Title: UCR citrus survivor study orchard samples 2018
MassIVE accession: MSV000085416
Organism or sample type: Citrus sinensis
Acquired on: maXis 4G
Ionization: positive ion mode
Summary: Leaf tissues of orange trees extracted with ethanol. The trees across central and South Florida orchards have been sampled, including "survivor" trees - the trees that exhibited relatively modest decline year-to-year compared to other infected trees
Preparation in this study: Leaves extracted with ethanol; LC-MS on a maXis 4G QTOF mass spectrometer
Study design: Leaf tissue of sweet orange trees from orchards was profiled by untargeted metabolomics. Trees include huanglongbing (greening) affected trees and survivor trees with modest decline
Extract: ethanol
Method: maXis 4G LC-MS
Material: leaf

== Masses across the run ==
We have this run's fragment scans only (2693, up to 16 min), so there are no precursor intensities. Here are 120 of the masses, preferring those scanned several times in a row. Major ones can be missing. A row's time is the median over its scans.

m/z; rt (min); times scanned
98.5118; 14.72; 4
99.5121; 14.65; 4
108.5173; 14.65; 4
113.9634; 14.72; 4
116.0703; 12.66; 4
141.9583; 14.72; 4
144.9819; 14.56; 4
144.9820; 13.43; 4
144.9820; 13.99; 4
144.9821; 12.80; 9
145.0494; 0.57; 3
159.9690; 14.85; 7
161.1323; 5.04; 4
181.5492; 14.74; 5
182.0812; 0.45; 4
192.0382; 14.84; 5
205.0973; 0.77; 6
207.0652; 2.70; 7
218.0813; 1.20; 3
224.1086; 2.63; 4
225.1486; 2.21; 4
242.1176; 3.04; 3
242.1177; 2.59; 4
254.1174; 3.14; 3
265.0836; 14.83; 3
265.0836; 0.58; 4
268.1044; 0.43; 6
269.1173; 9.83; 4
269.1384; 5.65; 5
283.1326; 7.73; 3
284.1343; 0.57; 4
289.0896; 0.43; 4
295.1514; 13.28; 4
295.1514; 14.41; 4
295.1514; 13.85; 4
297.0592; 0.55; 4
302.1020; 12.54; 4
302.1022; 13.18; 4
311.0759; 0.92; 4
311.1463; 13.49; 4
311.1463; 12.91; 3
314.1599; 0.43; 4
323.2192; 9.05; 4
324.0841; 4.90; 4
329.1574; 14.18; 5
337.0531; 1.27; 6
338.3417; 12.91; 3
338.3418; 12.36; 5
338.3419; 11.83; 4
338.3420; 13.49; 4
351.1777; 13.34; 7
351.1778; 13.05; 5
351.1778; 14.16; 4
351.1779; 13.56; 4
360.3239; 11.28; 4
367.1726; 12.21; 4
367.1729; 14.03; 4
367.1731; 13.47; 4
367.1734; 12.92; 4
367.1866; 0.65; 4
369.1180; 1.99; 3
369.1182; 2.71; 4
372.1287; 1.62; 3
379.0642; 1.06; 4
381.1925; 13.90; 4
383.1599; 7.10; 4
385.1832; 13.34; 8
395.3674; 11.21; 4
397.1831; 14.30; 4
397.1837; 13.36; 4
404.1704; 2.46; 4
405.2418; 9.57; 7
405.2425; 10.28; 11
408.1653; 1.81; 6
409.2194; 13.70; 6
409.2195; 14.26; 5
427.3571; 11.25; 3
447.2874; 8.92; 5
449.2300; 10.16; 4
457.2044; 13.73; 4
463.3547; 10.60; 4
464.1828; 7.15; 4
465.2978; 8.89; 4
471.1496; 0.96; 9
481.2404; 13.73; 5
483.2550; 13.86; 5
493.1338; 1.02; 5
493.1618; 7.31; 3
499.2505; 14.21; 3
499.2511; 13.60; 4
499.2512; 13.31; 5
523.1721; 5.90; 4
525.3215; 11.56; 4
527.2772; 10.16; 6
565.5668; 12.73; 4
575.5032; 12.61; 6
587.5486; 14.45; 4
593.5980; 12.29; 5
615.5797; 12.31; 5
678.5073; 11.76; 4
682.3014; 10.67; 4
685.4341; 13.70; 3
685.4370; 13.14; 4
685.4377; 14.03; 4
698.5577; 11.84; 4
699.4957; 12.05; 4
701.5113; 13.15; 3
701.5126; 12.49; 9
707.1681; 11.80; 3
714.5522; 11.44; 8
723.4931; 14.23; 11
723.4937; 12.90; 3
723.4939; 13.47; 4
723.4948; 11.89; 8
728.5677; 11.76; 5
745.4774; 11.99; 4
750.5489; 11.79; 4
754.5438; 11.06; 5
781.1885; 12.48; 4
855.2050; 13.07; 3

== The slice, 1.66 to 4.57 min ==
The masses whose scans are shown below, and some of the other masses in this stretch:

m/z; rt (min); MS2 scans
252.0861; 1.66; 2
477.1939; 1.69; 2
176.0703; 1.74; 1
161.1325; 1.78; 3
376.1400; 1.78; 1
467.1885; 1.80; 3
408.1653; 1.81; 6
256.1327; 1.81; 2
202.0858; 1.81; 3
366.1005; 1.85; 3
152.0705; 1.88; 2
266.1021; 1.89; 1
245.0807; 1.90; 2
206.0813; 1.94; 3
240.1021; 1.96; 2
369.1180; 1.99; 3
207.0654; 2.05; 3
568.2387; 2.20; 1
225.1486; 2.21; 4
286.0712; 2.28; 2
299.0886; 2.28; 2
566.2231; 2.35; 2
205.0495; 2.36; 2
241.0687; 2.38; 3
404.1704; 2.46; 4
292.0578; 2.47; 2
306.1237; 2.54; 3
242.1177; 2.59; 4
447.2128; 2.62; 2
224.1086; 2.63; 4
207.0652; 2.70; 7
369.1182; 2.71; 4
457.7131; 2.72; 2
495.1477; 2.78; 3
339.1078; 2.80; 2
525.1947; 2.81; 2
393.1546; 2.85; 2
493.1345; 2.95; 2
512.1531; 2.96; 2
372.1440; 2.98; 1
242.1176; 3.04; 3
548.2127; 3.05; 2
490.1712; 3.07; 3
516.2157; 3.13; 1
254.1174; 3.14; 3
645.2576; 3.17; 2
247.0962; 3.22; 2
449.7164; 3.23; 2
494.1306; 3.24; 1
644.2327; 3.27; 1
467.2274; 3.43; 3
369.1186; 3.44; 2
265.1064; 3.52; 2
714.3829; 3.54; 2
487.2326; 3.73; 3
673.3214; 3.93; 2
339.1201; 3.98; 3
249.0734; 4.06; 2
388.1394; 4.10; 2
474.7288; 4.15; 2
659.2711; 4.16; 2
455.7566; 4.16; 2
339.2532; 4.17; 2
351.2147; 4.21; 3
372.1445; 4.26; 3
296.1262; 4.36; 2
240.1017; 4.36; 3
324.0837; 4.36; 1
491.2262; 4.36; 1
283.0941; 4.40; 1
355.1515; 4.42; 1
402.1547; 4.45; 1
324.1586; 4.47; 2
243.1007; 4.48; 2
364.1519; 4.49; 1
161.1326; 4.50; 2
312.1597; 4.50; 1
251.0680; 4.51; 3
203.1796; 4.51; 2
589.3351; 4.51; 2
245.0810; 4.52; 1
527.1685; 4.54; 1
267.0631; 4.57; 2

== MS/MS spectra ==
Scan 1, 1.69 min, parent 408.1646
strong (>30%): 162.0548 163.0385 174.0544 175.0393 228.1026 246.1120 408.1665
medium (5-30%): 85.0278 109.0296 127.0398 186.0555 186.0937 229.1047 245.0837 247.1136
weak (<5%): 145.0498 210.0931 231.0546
C20H26NO8+; most likely C20H25NO8 as [M+H]+. No structure assigned. (p = 0.85).
Annotated peaks:
- 85.0278: C4H5O2+
- 145.0498: C6H9O4+
- 162.0548: C9H8NO2+
- 163.0385: C9H7O3+
- 174.0544: C10H8NO2+
- 175.0393: C10H7O3+
- 186.0555: C11H8NO2+
- 246.1120: C14H16NO3+
- 408.1665: precursor

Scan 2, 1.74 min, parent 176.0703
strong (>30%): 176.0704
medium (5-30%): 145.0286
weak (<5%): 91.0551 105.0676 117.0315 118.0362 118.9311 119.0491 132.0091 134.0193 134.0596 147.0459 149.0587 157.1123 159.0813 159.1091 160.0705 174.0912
C10H10NO2+; most likely C10H9NO2 as [M+H]+. No structure assigned.

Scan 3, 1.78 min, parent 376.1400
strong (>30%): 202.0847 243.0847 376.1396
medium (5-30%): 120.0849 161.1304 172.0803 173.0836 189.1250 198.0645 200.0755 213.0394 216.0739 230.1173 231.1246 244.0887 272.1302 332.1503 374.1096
Precursor loses CO2 to 332.1503. Formula: undetermined. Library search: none.

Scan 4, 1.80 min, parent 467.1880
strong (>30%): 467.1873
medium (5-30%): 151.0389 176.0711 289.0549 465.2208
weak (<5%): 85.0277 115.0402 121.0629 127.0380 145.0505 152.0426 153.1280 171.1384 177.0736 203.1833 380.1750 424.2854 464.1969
By mass alone: 171.1384 C10H19O2+, 145.0505 C7H5N4+, 85.0277 C4H5O2+. Formula: undetermined. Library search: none.

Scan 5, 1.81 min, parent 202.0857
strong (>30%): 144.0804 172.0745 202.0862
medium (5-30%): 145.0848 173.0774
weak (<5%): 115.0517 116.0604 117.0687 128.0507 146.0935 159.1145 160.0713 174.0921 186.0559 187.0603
Best ion formula, uncertain: C12H12NO2+. This scan alone may not settle the call. (p = 0.84).
Annotated peaks:
- 117.0687: C9H9+ loss of C3H3NO2
- 144.0804: C10H10N+ loss of C2H2O2
- 172.0745: C11H10NO+ loss of CH2O
- 174.0921: C11H12NO+ loss of CO
- 202.0862: precursor

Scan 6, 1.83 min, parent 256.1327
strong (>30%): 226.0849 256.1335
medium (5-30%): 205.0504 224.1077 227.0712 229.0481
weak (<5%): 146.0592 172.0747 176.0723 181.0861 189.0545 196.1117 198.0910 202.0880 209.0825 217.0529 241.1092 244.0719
Ion formula C16H18NO2+; adduct and structure open.

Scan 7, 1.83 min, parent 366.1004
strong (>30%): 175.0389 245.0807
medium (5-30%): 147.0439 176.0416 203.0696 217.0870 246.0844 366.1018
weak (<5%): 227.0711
Best ion formula, uncertain: C17H20NO6S+. (p = 0.83).
Annotated peaks:
- 147.0439: C9H7O2+
- 175.0389: C10H7O3+
- 203.0696: C12H11O3+
- 245.0807: C14H13O4+
- 366.1018: precursor

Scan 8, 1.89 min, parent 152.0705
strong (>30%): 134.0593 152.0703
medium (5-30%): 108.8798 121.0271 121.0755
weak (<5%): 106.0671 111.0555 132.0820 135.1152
C8H10NO2+; most likely C8H9NO2 as [M+H]+. No structure assigned. This scan alone may not settle the call. (p = 0.76).
Annotated peaks:
- 134.0593: C8H8NO+ loss of H2O
- 152.0703: precursor

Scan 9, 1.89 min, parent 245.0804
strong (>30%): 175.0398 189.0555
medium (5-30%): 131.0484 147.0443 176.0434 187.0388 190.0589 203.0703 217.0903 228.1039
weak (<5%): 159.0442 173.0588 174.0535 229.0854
Ion formula C14H13O4+; adduct and structure open. Another ion of the same compound would help confirm this.

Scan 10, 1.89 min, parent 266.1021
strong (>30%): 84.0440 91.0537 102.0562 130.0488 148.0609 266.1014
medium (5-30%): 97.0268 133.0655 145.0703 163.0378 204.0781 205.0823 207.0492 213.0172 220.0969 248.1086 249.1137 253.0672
[M+H]+ of C13H15NO5; a weak lead is N-Phenylacetylglutamic acid, O=C(O)CCC(NC(=O)Cc1ccccc1)C(=O)O or something close to it. (p = 0.58).
Annotated peaks:
- 84.0440: C4H6NO+
- 91.0537: C7H7+
- 130.0488: C5H8NO3+
- 133.0655: C9H9O+
- 148.0609: C5H10NO4+
- 163.0378: C9H7O3+
- 220.0969: C12H14NO3+ loss of CH2O2
- 266.1014: precursor
Ranked candidates for C13H15NO5 [M+H]+:
- N-Phenylacetylglutamic acid, O=C(O)CCC(NC(=O)Cc1ccccc1)C(=O)O: 0.22
- something else: 0.78

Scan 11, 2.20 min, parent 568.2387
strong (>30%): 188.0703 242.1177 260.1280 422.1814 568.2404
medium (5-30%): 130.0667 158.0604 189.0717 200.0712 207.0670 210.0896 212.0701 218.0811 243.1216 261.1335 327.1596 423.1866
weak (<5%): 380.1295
C27H38NO12+; most likely C27H37NO12 as [M+H]+. No structure assigned. (p = 0.75).
Annotated peaks:
- 158.0604: C10H8NO+
- 188.0703: C11H10NO2+
- 200.0712: C12H10NO2+
- 212.0701: C13H10NO2+
- 218.0811: C12H12NO3+
- 242.1177: C15H16NO2+
- 260.1280: C15H18NO3+
- 327.1596: C20H23O4+
- 422.1814: C21H28NO8+
- 568.2404: precursor

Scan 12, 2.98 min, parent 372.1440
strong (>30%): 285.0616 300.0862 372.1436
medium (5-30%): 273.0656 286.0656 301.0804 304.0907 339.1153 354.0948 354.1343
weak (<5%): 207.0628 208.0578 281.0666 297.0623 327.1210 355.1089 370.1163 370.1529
C20H22NO6+; most likely C20H21NO6 as [M+H]+. No structure assigned. (p = 0.79).
Annotated peaks:
- 285.0616: C15H11NO5+•
- 300.0862: C16H14NO5+ loss of C4H8O
- 327.1210: C19H19O5+ loss of CH3NO
- 354.1343: C20H20NO5+ loss of H2O
- 372.1436: precursor
Ranked candidates for C20H21NO6 [M+H]+:
- COc1c(O)c2c(c3c(=O)c4cccc(O)c4n(C)c13)OC(C)(C)C(O)C2: 0.10
- something else: 0.90

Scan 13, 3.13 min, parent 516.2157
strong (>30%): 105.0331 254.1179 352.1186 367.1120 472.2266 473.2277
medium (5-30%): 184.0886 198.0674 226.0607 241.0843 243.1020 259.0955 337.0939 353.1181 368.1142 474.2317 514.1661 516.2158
Precursor loses CO2 to 472.2266. Candidate ion formulas, none certain: C26H34N3O6S+, score 0.13. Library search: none.

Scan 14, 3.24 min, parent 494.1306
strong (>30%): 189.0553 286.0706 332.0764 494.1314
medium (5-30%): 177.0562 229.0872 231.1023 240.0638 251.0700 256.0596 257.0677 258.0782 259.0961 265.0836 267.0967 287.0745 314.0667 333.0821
Precursor loses C6H10O5 to 332.0764, C6H12O6 to 314.0667. Formula: undetermined. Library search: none.

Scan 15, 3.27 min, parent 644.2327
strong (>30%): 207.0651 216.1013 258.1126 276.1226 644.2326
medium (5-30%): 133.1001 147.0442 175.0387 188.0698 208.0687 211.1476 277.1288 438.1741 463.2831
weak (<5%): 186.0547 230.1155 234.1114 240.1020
Ion formula C32H38NO13+; adduct and structure open. (p = 0.95).
Annotated peaks:
- 133.1001: C10H13+
- 147.0442: C9H7O2+
- 175.0387: C10H7O3+
- 186.0547: C11H8NO2+
- 188.0698: C11H10NO2+
- 207.0651: C11H11O4+
- 211.1476: C16H19+
- 216.1013: C13H14NO2+
- 234.1114: C13H16NO3+
- 240.1020: C15H14NO2+
- 258.1126: C15H16NO3+
- 276.1226: C15H18NO4+
- 438.1741: C21H28NO9+
- 644.2326: precursor

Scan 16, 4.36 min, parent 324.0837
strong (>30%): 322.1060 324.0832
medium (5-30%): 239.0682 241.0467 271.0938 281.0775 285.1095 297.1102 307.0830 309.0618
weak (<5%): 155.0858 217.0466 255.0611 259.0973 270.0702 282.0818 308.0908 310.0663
C16H15NNaO5+; most likely C16H15NO5 as [M+Na]+. No structure assigned.

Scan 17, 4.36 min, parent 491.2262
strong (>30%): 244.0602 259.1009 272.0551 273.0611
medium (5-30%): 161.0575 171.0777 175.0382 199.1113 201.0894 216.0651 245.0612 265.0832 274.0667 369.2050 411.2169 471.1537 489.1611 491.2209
Best ion formula, uncertain: C26H35O9+. This scan alone may not settle the call.

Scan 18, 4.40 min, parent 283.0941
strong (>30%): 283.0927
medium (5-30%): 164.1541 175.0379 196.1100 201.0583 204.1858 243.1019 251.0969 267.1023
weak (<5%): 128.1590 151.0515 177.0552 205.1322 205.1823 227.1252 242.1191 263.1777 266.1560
Best ion formula, uncertain: C15H16NaO4+. Another ion of the same compound would help confirm this.

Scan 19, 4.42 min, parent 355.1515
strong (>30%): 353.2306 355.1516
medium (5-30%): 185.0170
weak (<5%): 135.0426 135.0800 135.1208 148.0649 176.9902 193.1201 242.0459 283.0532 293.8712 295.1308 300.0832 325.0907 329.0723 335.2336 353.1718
Best ion formula, uncertain: C19H24NaO5+. This scan alone may not settle the call.

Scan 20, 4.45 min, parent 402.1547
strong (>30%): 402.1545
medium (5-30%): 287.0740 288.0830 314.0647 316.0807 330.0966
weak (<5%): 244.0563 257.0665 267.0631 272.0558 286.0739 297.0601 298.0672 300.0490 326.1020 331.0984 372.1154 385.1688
C21H24NO7+; most likely C21H23NO7 as [M+H]+. No structure assigned. (p = 0.72). Likely class: Quinolines and derivatives.
Annotated peaks:
- 244.0563: C10H12O7+•
- 272.0558: C14H10NO5+
- 300.0490: C15H10NO6+
- 314.0647: C16H12NO6+ loss of C5H12O
- 316.0807: C16H14NO6+ loss of C5H10O
- 326.1020: C18H16NO5+ loss of C3H8O2
- 330.0966: C17H16NO6+ loss of C4H8O
- 402.1545: precursor
Ranked candidates for C21H23NO7 [M+H]+:
- Margrapine A, COc1cc(O)c2c(=O)c3ccc(O)c(OC)c3n(C)c2c1C(O)C1OC1(C)C: 0.08
- C=C(C)C(O)C(O)c1c(OC)cc(O)c2c(=O)c3ccc(O)c(OC)c3n(C)c12 (in silico): 0.05
- C=C(C)C(O)Cc1c(OC)cc(O)c2c(=O)c3c(O)cc(O)c(OC)c3n(C)c12 (in silico): 0.03
- something else: 0.84

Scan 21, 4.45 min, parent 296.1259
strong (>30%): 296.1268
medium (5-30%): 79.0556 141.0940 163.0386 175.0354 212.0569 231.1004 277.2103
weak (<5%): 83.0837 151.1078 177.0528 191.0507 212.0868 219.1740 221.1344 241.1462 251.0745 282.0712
Ion formula C16H19NNaO3+; adduct and structure open. Another ion of the same compound would help confirm this.

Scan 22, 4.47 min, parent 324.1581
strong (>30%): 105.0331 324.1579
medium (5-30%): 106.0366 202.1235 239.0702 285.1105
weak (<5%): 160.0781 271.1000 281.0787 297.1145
Best ion formula, uncertain: C20H22NO3+. This scan alone may not settle the call. (p = 0.85).
Annotated peaks:
- 105.0331: C7H5O+
- 239.0702: C15H11O3+ loss of C5H11N
- 324.1579: precursor

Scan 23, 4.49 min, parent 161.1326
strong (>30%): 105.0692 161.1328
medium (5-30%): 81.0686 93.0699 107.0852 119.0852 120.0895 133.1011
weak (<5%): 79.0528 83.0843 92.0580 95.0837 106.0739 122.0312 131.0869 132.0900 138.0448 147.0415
Ion formula C12H17+; adduct and structure open. This scan alone may not settle the call. (p = 0.97).
Annotated peaks:
- 93.0699: C7H9+ loss of C5H8
- 105.0692: C8H9+ loss of C4H8
- 107.0852: C8H11+ loss of C4H6
- 119.0852: C9H11+ loss of C3H6
- 133.1011: C10H13+ loss of C2H4
- 161.1328: precursor

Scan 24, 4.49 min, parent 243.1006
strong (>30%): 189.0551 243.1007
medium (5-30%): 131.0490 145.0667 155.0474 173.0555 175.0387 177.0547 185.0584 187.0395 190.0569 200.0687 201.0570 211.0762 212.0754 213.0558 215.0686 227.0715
Ion formula C15H15O3+; adduct and structure open. This scan alone may not settle the call. (p = 0.98).
Annotated peaks:
- 131.0490: C9H7O+
- 175.0387: C10H7O3+ loss of C5H8
- 177.0547: C10H9O3+ loss of C5H6
- 187.0395: C11H7O3+ loss of C4H8
- 189.0551: C11H9O3+ loss of C4H6
- 243.1007: precursor
Ranked candidates:
- Auraptenol, C=C(C)C(O)Cc1c(OC)ccc2ccc(=O)oc12 as [M+H-H2O]+: 0.19
- Micromarin F, COc1ccc2ccc(=O)oc2c1CC=C(C)CO as [M+H-H2O]+: 0.05
- Meranzin, COc1ccc2ccc(=O)oc2c1CC(O)C(C)(C)O as [M+H-2H2O]+: 0.03
- something else: 0.73

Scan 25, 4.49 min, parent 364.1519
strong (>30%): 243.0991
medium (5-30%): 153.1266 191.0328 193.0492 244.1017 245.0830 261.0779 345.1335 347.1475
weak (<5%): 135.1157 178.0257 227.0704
Best ion formula, uncertain: C20H23NNaO4+. This scan alone may not settle the call. (p = 0.82).
Annotated peaks:
- 135.1157: C10H15+
- 153.1266: C10H17O+
- 191.0328: C10H7O4+
- 193.0492: C10H9O4+
- 227.0704: C14H11O3+
- 243.0991: C13H16NaO3+

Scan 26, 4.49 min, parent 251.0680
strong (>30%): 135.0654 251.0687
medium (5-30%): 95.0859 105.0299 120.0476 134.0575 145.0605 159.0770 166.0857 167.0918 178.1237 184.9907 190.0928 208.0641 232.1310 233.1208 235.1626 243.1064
Best ion formula, uncertain: C14H12NaO3+. Another ion of the same compound would help confirm this. Some main peaks are unassigned, so the spectrum may be mixed.

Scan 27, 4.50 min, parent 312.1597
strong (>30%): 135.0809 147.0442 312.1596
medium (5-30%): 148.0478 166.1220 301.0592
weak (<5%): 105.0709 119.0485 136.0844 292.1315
C19H22NO3+; most likely C19H21NO3 as [M+H]+. No structure assigned. (p = 0.98). Likely class: Cinnamic acids and derivatives.
Annotated peaks:
- 119.0485: C8H7O+
- 135.0809: C9H11O+
- 147.0442: C9H7O2+
- 166.1220: C10H16NO+
- 312.1596: precursor
Ranked candidates for C19H21NO3 [M+H]+:
- COc1ccc(CCN(C)C(=O)C=Cc2ccc(O)cc2)cc1: 0.44
- something else: 0.56

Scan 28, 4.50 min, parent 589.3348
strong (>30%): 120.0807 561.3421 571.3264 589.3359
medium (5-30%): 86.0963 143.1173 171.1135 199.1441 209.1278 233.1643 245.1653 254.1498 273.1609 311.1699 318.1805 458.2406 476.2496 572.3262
C29H45N6O7+; most likely C29H44N6O7 as [M+H]+. No structure assigned. (p = 0.97). Likely class: Carboxylic acids and derivatives.
Annotated peaks:
- 86.0963: C5H12N+
- 120.0807: C8H10N+
- 143.1173: C7H15N2O+
- 171.1135: C8H15N2O2+
- 199.1441: C10H19N2O2+
- 209.1278: C11H17N2O2+
- 233.1643: C14H21N2O+
- 245.1653: C15H21N2O+
- 254.1498: C12H20N3O3+
- 311.1699: C14H23N4O4+
- 318.1805: C17H24N3O3+
- 476.2496: C23H34N5O6+
- 589.3359: precursor

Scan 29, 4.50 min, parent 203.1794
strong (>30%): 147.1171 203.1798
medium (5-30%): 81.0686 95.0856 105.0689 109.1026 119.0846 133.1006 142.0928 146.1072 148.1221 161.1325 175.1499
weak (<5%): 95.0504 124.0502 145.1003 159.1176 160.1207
Ion formula C15H23+; adduct and structure open. This scan alone may not settle the call. (p = 0.98).
Annotated peaks:
- 95.0856: C7H11+
- 105.0689: C8H9+ loss of C7H14
- 119.0846: C9H11+ loss of C6H12
- 133.1006: C10H13+ loss of C5H10
- 145.1003: C11H13+ loss of C4H10
- 147.1171: C11H15+ loss of C4H8
- 159.1176: C12H15+ loss of C3H8
- 161.1325: C12H17+ loss of C3H6
- 203.1798: precursor

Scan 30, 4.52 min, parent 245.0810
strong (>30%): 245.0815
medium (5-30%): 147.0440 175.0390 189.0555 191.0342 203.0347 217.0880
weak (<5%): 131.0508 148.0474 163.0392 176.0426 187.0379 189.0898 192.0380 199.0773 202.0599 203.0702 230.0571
Ion formula C14H13O4+; adduct and structure open. This scan alone may not settle the call. (p = 0.98).
Annotated peaks:
- 147.0440: C9H7O2+ loss of C5H6O2
- 163.0392: C9H7O3+ loss of C5H6O
- 175.0390: C10H7O3+ loss of C4H6O
- 187.0379: C11H7O3+ loss of C3H6O
- 189.0898: C12H13O2+ loss of C2O2
- 191.0342: C10H7O4+ loss of C4H6
- 203.0702: C12H11O3+ loss of C2H2O
- 230.0571: C13H10O4+•
- 245.0815: precursor

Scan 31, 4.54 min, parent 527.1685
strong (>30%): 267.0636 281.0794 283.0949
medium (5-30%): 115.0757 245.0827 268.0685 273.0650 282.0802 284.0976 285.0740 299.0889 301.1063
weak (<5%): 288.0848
C29H28NaO8+; most likely C29H28O8 as [M+Na]+. No structure assigned. (p = 0.76).
Annotated peaks:
- 115.0757: C6H11O2+
- 267.0636: C16H11O4+
- 281.0794: C17H13O4+
- 283.0949: C17H15O4+
- 285.0740: C14H14NaO5+
- 299.0889: C15H16NaO5+
- 301.1063: C17H17O5+

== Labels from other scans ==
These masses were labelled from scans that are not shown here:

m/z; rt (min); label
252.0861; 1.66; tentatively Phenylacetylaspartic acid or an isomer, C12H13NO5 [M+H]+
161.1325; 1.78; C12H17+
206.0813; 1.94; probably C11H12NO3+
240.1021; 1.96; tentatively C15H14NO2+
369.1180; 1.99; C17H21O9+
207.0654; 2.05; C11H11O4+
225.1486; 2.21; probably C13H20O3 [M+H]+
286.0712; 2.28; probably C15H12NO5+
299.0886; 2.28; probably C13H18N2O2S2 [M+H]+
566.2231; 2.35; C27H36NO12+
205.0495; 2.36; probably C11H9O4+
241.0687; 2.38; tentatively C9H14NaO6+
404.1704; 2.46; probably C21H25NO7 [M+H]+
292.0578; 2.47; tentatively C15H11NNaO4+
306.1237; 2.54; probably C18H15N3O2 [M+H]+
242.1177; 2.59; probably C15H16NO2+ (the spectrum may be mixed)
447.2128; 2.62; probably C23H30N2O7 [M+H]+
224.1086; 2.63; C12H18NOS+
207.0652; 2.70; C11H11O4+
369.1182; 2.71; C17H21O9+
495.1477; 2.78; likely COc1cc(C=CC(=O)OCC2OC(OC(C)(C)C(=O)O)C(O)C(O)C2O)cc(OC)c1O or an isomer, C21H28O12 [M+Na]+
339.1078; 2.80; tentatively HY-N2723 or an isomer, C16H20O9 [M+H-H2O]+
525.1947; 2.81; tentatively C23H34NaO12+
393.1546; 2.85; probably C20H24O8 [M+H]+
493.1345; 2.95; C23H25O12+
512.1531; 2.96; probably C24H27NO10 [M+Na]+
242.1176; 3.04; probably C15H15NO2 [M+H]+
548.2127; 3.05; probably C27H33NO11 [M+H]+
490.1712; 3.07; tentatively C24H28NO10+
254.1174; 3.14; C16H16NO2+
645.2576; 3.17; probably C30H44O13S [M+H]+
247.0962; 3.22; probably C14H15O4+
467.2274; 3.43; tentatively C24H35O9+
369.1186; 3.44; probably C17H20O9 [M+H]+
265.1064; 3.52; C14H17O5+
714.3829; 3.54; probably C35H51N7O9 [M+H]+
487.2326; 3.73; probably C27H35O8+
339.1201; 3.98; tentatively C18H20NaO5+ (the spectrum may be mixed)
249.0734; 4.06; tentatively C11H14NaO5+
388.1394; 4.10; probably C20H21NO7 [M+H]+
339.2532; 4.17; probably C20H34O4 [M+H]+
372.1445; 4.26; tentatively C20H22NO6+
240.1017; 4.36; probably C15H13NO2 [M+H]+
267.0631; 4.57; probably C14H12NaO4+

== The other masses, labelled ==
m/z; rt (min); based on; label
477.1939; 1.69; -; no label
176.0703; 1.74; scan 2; probably C10H9NO2 [M+H]+
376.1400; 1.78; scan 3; no label
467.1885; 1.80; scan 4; no label
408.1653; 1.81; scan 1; probably C20H25NO8 [M+H]+
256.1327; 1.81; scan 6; probably C16H18NO2+
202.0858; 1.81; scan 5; tentatively C12H12NO2+
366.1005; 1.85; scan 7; tentatively C17H20NO6S+
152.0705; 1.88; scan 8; probably C8H9NO2 [M+H]+
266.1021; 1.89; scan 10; tentatively N-Phenylacetylglutamic acid or an isomer, C13H15NO5 [M+H]+
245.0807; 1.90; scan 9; probably C14H13O4+
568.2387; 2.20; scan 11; probably C27H37NO12 [M+H]+
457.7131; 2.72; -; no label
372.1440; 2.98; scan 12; probably C20H21NO6 [M+H]+
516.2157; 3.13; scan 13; no label
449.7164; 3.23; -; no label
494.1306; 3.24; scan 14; no label
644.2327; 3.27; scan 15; C32H38NO13+
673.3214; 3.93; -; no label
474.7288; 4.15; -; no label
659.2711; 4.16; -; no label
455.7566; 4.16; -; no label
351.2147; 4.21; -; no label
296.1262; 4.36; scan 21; probably C16H19NNaO3+
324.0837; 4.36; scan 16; probably C16H15NO5 [M+Na]+
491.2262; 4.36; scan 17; tentatively C26H35O9+
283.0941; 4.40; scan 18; tentatively C15H16NaO4+
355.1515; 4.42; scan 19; tentatively C19H24NaO5+
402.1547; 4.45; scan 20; probably C21H23NO7 [M+H]+
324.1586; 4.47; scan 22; tentatively C20H22NO3+
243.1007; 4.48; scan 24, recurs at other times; probably C15H15O3+ (perhaps background, or a peak's tail)
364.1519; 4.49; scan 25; tentatively C20H23NNaO4+
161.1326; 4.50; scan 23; probably C12H17+
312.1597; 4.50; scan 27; probably C19H21NO3 [M+H]+
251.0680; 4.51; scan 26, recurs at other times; tentatively C14H12NaO3+ (the spectrum may be mixed) (perhaps background, or a peak's tail)
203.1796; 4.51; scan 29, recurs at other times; probably C15H23+ (perhaps background, or a peak's tail)
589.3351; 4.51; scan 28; probably C29H44N6O7 [M+H]+
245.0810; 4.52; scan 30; probably C14H13O4+
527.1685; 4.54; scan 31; probably C29H28O8 [M+Na]+